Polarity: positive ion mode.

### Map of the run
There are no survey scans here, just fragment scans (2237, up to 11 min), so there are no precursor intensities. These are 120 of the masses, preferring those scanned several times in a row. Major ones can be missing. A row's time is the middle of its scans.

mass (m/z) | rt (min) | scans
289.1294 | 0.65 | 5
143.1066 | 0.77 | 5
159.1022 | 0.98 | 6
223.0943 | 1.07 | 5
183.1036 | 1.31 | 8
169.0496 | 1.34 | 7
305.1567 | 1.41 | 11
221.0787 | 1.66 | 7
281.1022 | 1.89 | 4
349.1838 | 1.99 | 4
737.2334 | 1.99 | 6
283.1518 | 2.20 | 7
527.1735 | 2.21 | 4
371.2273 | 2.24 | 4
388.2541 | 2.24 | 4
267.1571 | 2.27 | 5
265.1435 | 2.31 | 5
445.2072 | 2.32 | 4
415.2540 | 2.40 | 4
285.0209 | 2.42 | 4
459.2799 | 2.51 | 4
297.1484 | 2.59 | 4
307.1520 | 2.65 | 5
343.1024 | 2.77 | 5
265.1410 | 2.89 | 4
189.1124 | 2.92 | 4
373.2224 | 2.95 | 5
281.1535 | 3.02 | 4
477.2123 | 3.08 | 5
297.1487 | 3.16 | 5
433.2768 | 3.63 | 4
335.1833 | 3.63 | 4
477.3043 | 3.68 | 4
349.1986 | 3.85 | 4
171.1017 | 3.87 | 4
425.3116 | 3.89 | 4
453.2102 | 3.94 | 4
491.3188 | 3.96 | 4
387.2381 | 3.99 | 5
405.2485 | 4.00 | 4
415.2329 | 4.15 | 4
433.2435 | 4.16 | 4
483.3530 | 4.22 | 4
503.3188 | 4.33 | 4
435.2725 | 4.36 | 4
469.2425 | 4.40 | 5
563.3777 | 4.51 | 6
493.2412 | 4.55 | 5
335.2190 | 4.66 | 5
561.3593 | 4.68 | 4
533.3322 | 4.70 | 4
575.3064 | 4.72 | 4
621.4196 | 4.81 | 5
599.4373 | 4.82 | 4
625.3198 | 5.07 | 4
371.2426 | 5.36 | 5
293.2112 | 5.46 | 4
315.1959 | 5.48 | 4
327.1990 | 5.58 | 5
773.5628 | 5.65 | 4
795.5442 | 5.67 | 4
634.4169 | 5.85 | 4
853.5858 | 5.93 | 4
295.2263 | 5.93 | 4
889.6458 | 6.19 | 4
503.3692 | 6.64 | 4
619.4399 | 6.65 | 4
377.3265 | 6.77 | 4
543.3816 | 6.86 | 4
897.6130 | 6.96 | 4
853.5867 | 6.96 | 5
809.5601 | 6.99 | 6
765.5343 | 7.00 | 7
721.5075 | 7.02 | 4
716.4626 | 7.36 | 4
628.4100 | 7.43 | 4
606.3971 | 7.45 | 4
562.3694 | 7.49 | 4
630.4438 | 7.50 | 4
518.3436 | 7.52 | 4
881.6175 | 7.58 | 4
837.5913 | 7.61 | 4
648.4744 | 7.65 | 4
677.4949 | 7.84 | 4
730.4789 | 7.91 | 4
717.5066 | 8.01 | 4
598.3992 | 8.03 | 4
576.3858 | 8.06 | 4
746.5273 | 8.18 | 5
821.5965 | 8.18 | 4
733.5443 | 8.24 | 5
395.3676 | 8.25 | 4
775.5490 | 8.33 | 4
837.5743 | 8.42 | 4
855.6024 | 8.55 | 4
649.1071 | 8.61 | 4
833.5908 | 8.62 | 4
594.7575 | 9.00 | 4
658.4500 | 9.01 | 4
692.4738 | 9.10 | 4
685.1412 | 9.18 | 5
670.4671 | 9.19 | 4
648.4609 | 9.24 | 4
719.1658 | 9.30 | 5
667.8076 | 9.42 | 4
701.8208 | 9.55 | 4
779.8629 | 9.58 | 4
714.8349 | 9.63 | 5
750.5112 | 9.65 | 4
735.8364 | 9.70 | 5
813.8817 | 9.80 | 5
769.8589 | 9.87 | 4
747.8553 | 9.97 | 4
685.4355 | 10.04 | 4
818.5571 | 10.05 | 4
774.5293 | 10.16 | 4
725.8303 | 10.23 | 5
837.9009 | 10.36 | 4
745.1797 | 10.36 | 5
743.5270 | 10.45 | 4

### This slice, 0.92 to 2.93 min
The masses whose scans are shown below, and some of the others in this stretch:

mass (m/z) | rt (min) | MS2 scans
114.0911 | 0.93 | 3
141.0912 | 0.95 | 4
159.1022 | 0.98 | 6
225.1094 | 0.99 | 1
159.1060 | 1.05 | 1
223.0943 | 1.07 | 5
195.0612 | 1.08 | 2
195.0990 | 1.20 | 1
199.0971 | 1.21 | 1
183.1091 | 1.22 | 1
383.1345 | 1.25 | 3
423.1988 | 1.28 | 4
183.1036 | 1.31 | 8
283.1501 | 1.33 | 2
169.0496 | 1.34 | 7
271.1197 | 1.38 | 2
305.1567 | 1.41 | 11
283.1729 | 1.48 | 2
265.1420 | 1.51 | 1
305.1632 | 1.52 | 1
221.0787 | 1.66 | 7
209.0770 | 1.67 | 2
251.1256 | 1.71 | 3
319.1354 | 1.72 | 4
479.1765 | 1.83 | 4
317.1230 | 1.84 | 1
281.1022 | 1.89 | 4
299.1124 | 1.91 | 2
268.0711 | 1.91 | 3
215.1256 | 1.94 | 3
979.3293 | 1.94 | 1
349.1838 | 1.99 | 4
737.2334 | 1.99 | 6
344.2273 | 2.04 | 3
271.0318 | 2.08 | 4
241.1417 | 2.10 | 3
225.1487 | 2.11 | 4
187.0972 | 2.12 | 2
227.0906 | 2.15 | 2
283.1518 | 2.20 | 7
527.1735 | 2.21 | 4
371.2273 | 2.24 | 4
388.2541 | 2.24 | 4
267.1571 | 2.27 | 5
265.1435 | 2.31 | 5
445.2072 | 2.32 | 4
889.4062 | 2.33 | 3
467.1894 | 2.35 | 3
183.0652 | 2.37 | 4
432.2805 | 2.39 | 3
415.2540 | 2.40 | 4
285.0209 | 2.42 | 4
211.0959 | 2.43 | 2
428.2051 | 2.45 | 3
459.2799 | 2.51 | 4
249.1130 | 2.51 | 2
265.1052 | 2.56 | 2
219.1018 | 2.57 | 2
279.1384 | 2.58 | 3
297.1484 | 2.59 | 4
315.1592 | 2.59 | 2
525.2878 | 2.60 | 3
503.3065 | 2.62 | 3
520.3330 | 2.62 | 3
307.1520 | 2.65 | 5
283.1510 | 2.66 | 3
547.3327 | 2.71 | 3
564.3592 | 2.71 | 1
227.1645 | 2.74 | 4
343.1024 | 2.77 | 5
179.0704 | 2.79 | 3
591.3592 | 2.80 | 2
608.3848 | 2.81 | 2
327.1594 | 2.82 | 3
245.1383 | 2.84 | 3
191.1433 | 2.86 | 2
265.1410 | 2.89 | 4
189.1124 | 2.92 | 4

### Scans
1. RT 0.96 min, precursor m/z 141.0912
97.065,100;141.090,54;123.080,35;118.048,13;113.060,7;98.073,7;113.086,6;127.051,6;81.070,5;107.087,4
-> The ion is C8H13O2+.
Assigned peaks: 81.070 C6H9+ loss of C2H4O2 | 97.065 C6H9O+ loss of C2H4O | 113.060 C6H9O2+ loss of C2H4 | 123.080 C8H11O+ loss of H2O | 141.090 C8H13O2+ (precursor)

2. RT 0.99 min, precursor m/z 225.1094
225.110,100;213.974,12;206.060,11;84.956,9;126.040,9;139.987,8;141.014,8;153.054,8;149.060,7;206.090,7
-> Ion formula probably C10H18NaO4+. A better scan would help confirm this.

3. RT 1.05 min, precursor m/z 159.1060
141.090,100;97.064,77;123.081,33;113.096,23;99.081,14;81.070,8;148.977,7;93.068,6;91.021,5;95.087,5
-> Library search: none. No formula scored well.

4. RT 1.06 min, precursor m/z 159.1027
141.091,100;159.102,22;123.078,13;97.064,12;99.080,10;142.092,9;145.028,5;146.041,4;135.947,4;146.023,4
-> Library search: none. No formula scored well. Neutral losses: H2O to 141.091. Low-mass fragments fit 141.091 C8H13O2+.

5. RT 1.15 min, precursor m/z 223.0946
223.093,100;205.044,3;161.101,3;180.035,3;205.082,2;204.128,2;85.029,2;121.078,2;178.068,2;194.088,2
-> Ion formula probably C10H16NaO4+. A better scan would help confirm this.

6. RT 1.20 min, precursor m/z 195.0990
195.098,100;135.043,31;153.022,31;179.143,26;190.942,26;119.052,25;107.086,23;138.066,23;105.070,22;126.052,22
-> Ion formula probably C9H16NaO3+. This spectrum alone may not be enough to confirm it.

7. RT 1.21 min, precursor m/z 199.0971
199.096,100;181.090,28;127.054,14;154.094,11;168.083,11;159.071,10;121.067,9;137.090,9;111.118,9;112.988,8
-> The ion is C10H15O4+. A better scan would help confirm this.

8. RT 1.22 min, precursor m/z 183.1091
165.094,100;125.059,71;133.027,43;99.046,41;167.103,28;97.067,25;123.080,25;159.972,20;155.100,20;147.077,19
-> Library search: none. No formula scored well.

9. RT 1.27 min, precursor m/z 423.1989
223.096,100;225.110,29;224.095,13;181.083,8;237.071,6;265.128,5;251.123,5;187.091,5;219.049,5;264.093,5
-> Ion formula probably C20H32NaO8+.
Assigned peaks: 181.083 C8H14NaO3+ | 219.049 C8H11O7+ | 223.096 C12H15O4+ | 225.110 C10H18NaO4+ | 265.128 C11H21O7+

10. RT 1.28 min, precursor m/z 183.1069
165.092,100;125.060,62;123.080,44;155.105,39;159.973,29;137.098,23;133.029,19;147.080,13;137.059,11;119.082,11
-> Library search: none. No formula scored well.

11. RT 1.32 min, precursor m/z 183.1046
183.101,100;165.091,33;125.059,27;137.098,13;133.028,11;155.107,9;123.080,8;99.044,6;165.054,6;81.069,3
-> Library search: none. No formula scored well.

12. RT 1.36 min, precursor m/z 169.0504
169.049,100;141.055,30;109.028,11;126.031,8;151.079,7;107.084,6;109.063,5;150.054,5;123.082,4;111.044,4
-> Ion C8H9O4+, likely [M+H]+ of C8H8O4; structure open. A better scan would help confirm this.
Assigned peaks: 109.028 C6H5O2+ loss of C2H4O2 | 111.044 C6H7O2+ loss of C2H2O2 | 126.031 C6H6O3+• | 141.055 C7H9O3+ loss of CO | 169.049 C8H9O4+ (precursor)

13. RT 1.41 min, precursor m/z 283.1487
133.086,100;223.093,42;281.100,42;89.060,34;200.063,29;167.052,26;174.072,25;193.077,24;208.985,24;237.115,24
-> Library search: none. No formula scored well. Low-mass fragments fit 133.086 C6H13O3+, 89.060 C4H9O2+. Commonly read as 133.086 (polyethylene glycol unit), 89.060 (polyethylene glycol unit), though other structures fit.

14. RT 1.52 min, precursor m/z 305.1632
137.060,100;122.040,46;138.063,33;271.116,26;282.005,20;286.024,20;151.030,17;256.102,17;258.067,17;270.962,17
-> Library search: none. No formula scored well.

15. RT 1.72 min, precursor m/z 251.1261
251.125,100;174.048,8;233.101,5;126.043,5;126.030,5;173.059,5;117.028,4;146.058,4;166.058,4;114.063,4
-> Ion formula probably C12H20NaO4+. A better scan would help confirm this.

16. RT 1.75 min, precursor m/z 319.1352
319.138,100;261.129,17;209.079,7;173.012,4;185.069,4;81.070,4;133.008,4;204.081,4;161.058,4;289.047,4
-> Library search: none. No formula scored well. Low-mass fragments fit 81.070 C6H9+.

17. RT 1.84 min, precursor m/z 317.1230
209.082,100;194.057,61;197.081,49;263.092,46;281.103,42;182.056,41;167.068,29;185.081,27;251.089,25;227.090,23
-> The ion is C14H21O8+. A better scan would help confirm this.

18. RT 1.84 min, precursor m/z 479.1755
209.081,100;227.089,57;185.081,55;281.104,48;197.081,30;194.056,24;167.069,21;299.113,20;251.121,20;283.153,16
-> Ion C20H31O13+, likely [M+H]+ of C20H30O13; structure open. A better scan would help confirm this.
Ranked candidates for C20H30O13 [M+H]+: 0.13 Kelampayoside A, COc1cc(OC2OC(COC3OCC(O)(CO)C3O)C(O)C(O)C2O)cc(OC)c1OC | 0.87 other
Assigned peaks: 167.069 C9H11O3+ | 185.081 C9H13O4+ | 197.081 C10H13O4+ | 209.081 C11H13O4+ | 283.153 C15H23O5+ | 299.113 C14H19O7+

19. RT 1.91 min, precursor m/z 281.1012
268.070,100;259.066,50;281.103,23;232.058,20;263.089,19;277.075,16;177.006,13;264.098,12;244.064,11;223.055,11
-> Ion formula probably C14H17O6+. A better scan would help confirm this. Much of the strong signal is not assigned to this ion.

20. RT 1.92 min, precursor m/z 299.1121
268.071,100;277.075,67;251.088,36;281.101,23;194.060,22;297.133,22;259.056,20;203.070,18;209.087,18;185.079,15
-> Ion formula probably C14H19O7+. Another ion of the same compound would help confirm this. Much of the strong signal is not assigned to this ion.

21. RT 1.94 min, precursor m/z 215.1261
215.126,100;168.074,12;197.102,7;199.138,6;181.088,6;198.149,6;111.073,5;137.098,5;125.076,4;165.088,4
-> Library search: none. No formula scored well.

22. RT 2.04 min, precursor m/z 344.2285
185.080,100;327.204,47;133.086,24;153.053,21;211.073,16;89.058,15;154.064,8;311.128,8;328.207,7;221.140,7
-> C14H30O8, seen as [M+NH4]+; assigned to heptaethylene glycol, OCCOCCOCCOCCOCCOCCOCCO.
Ranked candidates for C14H30O8 [M+NH4]+: 0.93 heptaethylene glycol, OCCOCCOCCOCCOCCOCCOCCO | 0.07 other
Assigned peaks: 133.086 C6H13O3+ (*CCOCCOCCO) | 185.080 C9H13O4+

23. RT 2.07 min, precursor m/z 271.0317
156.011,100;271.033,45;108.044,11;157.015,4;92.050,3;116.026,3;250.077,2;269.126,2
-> [M+H]+ of sulfamethizole (C9H10N4O2S2); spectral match. c1(S(=O)(=O)Nc2nnc(C)s2)ccc(N)cc1.
Assigned peaks: 92.050 C6H6N+ (*c1ccc(N)cc1) | 108.044 C6H6NO+ | 156.011 C6H6NO2S+ (*S(=O)(=O)c1ccc(N)cc1) | 271.033 C9H11N4O2S2+ (precursor)

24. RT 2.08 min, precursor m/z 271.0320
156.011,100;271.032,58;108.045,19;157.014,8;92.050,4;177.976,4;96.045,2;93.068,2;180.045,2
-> Formula C9H10N4O2S2, ion [M+H]+. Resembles sulfamethizole (Cc1nnc(NS(=O)(=O)c2ccc(N)cc2)s1) but not peak for peak; possibly an isomer.
Assigned peaks: 92.050 C6H6N+ | 108.045 C6H6NO+ | 156.011 C6H6NO2S+ | 271.032 C9H11N4O2S2+ (precursor)

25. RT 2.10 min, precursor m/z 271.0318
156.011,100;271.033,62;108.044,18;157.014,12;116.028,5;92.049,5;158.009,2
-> C9H10N4O2S2, seen as [M+H]+. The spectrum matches sulfamethizole, s1c(C)nnc1NS(=O)(=O)c1ccc(N)cc1 (MSI level 2).
Assigned peaks: 92.049 C6H6N+ (*c1ccc(N)cc1) | 108.044 C6H6NO+ | 116.028 C3H6N3S+ | 156.011 C6H6NO2S+ (*S(=O)(=O)c1ccc(N)cc1) | 158.009 C6H8NS2+ | 271.033 C9H11N4O2S2+ (precursor)

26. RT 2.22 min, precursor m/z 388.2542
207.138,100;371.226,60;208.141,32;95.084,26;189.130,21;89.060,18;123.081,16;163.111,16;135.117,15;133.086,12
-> [M+NH4]+ of C16H34O9, probably Octaethylene glycol, OCCOCCOCCOCCOCCOCCOCCOCCO.
Ranked candidates for C16H34O9 [M+NH4]+: 0.79 Octaethylene glycol, OCCOCCOCCOCCOCCOCCOCCOCCO | 0.21 other
Assigned peaks: 89.060 C4H9O2+ (*CCOCCO) | 123.081 C8H11O+ | 133.086 C6H13O3+ (*CCOCCOCCO) | 135.117 C10H15+ | 163.111 C11H15O+ | 207.138 C13H19O2+ | 371.226 C16H35O9+ loss of NH3

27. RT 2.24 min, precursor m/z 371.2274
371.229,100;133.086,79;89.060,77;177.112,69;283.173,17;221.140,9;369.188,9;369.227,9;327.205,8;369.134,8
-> Comes out with scan 26, and together they fit one molecule, C16H34O9, as [M+NH4]+ there and [M+H]+ here. So this ion is probably C16H35O9+.
Assigned peaks: 89.060 C4H9O2+ | 133.086 C6H13O3+ | 177.112 C8H17O4+ | 371.229 C16H35O9+ (precursor)

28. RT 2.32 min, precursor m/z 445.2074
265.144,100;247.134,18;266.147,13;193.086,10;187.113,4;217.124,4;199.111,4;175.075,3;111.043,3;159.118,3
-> [M+H]+ of C21H32O10; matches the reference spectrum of CC(C=CC1(O)C2(C)COC1(C)CC(OC1OC(CO)C(O)C(O)C1O)C2)=CC(=O)O. Stereochemistry is not determined.
Assigned peaks: 111.043 C6H7O2+ | 175.075 C11H11O2+ | 193.086 C11H13O3+ | 199.111 C14H15O+ | 265.144 C15H21O4+

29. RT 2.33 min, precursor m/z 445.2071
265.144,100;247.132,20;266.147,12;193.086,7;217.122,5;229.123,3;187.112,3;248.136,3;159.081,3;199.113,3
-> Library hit: C1(OC2CC3(C)COC(C)(C2)C3(O)C=CC(C)=CC(=O)O)OC(CO)C(O)C(O)C1O; C21H32O10; [M+H]+. No standard was run, so an isomer is possible.
Assigned peaks: 187.112 C13H15O+ | 193.086 C11H13O3+ | 217.122 C14H17O2+ | 229.123 C15H17O2+ | 247.132 C15H19O3+ | 265.144 C15H21O4+

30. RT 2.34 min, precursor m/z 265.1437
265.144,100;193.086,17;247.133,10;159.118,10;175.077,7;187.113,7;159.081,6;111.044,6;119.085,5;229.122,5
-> The ion is C15H21O4+.
Assigned peaks: 111.044 C6H7O2+ | 119.085 C9H11+ | 193.086 C11H13O3+ loss of C4H8O | 229.122 C15H17O2+ loss of 2 H2O | 247.133 C15H19O3+ loss of H2O | 265.144 C15H21O4+ (precursor)

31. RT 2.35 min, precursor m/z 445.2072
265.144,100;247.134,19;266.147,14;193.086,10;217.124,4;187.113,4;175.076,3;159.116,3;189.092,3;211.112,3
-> C21H32O10, [M+H]+, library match (level 2). SMILES CC(C=CC1(O)C2(C)COC1(C)CC(OC1OC(CO)C(O)C(O)C1O)C2)=CC(=O)O Isomers are not excluded.
Assigned peaks: 159.116 C12H15+ | 193.086 C11H13O3+ | 247.134 C15H19O3+ | 265.144 C15H21O4+

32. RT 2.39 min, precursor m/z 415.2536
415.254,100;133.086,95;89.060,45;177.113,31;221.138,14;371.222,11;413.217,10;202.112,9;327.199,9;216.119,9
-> [M+H]+ of C18H38O10, probably Nonaethylene glycol, OCCOCCOCCOCCOCCOCCOCCOCCOCCO. A better scan would help confirm this.
Ranked candidates for C18H38O10 [M+H]+: 0.77 Nonaethylene glycol, OCCOCCOCCOCCOCCOCCOCCOCCOCCO | 0.04 OCCOCCOCCOCC(COCCO)COCCOCCOCCO | 0.03 COCOCOCCCOCOCCCOCOCCCOCCOCCO | 0.16 other
Assigned peaks: 89.060 C4H9O2+ (*CCOCCO) | 133.086 C6H13O3+ (*CCOCCOCCO) | 221.138 C10H21O5+ (*CCOCCOCCOCCOCCO) | 415.254 C18H39O10+ (precursor)

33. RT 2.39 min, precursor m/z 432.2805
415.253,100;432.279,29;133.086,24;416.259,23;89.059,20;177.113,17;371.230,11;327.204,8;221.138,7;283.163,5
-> Elutes with scan 32, and the two masses fit one molecule, C18H38O10, as [M+H]+ there and [M+NH4]+ here. The ion is then C18H42NO10+.
Assigned peaks: 89.059 C4H9O2+ | 133.086 C6H13O3+ | 221.138 C10H21O5+ | 415.253 C18H39O10+ loss of NH3 | 432.279 C18H42NO10+ (precursor)

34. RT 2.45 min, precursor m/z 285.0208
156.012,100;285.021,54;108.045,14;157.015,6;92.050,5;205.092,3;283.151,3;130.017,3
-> C10H9ClN4O2S, seen as [M+H]+; assigned to Sulfachloropyridazine, Nc1ccc(S(=O)(=O)Nc2ccc(Cl)nn2)cc1.
Ranked candidates for C10H9ClN4O2S [M+H]+: 0.90 Sulfachloropyridazine, Nc1ccc(S(=O)(=O)Nc2ccc(Cl)nn2)cc1 | 0.04 Sulfaclozine, Nc1ccc(S(=O)(=O)Nc2cncc(Cl)n2)cc1 | 0.06 other
Assigned peaks: 92.050 C6H6N+ (*c1ccc(N)cc1) | 156.012 C6H6NO2S+ (*S(=O)(=O)c1ccc(N)cc1) | 285.021 C10H10ClN4O2S+ (precursor)

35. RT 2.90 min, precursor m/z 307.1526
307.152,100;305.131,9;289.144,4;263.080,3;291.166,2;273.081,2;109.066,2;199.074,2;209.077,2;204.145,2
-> Ion formula probably C15H24NaO5+. A better scan would help confirm this.

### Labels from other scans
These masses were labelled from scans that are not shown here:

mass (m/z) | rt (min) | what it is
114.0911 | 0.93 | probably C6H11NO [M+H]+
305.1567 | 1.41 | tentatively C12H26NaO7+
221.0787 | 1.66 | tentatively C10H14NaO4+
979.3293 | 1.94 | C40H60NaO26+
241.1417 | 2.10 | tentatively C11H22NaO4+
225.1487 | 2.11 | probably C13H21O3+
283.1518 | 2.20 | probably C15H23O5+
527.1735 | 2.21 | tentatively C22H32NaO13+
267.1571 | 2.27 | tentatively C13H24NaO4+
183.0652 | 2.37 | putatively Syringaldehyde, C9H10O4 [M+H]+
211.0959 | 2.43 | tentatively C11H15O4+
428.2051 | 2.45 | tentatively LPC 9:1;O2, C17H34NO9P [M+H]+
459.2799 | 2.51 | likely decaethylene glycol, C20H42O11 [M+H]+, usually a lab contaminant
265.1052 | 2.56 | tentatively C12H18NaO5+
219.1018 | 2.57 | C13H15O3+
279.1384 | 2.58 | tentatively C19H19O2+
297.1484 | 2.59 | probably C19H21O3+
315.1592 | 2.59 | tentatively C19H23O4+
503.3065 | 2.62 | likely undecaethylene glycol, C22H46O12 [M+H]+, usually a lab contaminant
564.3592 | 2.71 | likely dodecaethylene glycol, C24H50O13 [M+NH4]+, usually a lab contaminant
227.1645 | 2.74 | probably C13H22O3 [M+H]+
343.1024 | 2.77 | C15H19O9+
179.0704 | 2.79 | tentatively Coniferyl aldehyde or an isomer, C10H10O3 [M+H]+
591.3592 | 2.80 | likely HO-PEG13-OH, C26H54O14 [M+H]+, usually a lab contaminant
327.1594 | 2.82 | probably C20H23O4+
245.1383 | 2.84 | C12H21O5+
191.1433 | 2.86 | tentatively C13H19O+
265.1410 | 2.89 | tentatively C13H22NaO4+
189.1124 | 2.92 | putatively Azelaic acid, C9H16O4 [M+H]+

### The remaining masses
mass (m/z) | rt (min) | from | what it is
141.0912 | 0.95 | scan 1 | C8H13O2+
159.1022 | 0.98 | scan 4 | unknown
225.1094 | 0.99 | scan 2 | tentatively C10H18NaO4+
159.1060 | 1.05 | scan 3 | unknown
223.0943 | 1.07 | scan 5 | tentatively C10H16NaO4+
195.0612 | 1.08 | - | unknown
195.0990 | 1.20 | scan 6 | tentatively C9H16NaO3+
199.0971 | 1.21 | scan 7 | probably C10H15O4+
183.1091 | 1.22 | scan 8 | unknown
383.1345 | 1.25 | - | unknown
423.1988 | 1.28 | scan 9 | tentatively C20H32NaO8+
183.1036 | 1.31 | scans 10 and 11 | unknown
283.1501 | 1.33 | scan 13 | unknown
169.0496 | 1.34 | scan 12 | probably C8H8O4 [M+H]+
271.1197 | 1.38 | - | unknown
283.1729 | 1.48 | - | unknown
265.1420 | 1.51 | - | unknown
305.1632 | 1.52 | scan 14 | unknown
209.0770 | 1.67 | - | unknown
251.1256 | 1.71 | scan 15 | tentatively C12H20NaO4+
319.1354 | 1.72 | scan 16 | unknown
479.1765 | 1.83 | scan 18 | probably C20H30O13 [M+H]+
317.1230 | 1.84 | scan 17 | probably C14H21O8+
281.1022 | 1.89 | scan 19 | tentatively C14H17O6+ (the spectrum may be mixed)
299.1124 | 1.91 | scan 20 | tentatively C14H19O7+ (the spectrum may be mixed)
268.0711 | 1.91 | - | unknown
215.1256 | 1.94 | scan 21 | unknown
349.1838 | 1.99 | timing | probably [M+Na]+ of the molecule that gives 344.2273 (heptaethylene glycol), usually a lab contaminant
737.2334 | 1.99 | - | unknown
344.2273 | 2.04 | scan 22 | heptaethylene glycol, C14H30O8 [M+NH4]+, usually a lab contaminant
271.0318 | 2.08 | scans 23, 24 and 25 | putatively sulfamethizole, C9H10N4O2S2 [M+H]+, often an added standard
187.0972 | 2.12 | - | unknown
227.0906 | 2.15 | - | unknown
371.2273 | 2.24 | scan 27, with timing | probably [M+H]+ of the molecule that gives 388.2541 (likely Octaethylene glycol), usually a lab contaminant
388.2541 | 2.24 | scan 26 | likely Octaethylene glycol, C16H34O9 [M+NH4]+, usually a lab contaminant
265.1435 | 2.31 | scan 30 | C15H21O4+
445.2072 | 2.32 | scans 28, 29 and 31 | putatively CC(C=CC1(O)C2(C)COC1(C)CC(OC1OC(CO)C(O)C(O)C1O)C2)=CC(=O)O or an isomer, C21H32O10 [M+H]+
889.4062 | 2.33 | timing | probably [2M+H]+ of the molecule that gives 445.2072 (C21H32O10)
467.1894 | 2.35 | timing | probably [M+Na]+ of the molecule that gives 445.2072 (C21H32O10)
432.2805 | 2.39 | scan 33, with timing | probably [M+NH4]+ of the molecule that gives 415.2540 (likely Nonaethylene glycol), usually a lab contaminant
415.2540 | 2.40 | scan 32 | likely Nonaethylene glycol, C18H38O10 [M+H]+, usually a lab contaminant
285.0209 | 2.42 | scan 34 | Sulfachloropyridazine, C10H9ClN4O2S [M+H]+, often an added standard
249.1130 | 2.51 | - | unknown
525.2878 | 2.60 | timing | probably [M+Na]+ of the molecule that gives 503.3065 (likely undecaethylene glycol), usually a lab contaminant
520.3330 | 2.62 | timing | probably [M+NH4]+ of the molecule that gives 503.3065 (likely undecaethylene glycol), usually a lab contaminant
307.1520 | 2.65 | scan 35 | tentatively C15H24NaO5+
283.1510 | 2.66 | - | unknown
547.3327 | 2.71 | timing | probably [M+H]+ of the molecule that gives 564.3592 (likely dodecaethylene glycol), usually a lab contaminant
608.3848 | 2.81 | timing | probably [M+NH4]+ of the molecule that gives 591.3592 (likely HO-PEG13-OH), usually a lab contaminant

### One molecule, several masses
- At 2.04 min, 2 masses probably come from one molecule, heptaethylene glycol (C14H30O8), usually a lab contaminant: 344.2273 [M+NH4]+ and 349.1838 [M+Na]+.
- At 2.24 min, 2 masses probably come from one molecule, likely Octaethylene glycol (C16H34O9), usually a lab contaminant: 388.2541 [M+NH4]+ and 371.2273 [M+H]+.
- At 2.32 min, 3 masses probably come from one molecule, putatively CC(C=CC1(O)C2(C)COC1(C)CC(OC1OC(CO)C(O)C(O)C1O)C2)=CC(=O)O or an isomer (C21H32O10): 445.2072 [M+H]+, 467.1894 [M+Na]+ and 889.4062 [2M+H]+.
- At 2.40 min, 2 masses probably come from one molecule, likely Nonaethylene glycol (C18H38O10), usually a lab contaminant: 415.2540 [M+H]+ and 432.2805 [M+NH4]+.
- At 2.62 min, 3 masses probably come from one molecule, likely undecaethylene glycol (C22H46O12), usually a lab contaminant: 503.3065 [M+H]+, 525.2878 [M+Na]+ and 520.3330 [M+NH4]+.
- At 2.71 min, 2 masses probably come from one molecule, likely dodecaethylene glycol (C24H50O13), usually a lab contaminant: 564.3592 [M+NH4]+ and 547.3327 [M+H]+.
- At 2.80 min, 2 masses probably come from one molecule, likely HO-PEG13-OH (C26H54O14), usually a lab contaminant: 591.3592 [M+H]+ and 608.3848 [M+NH4]+.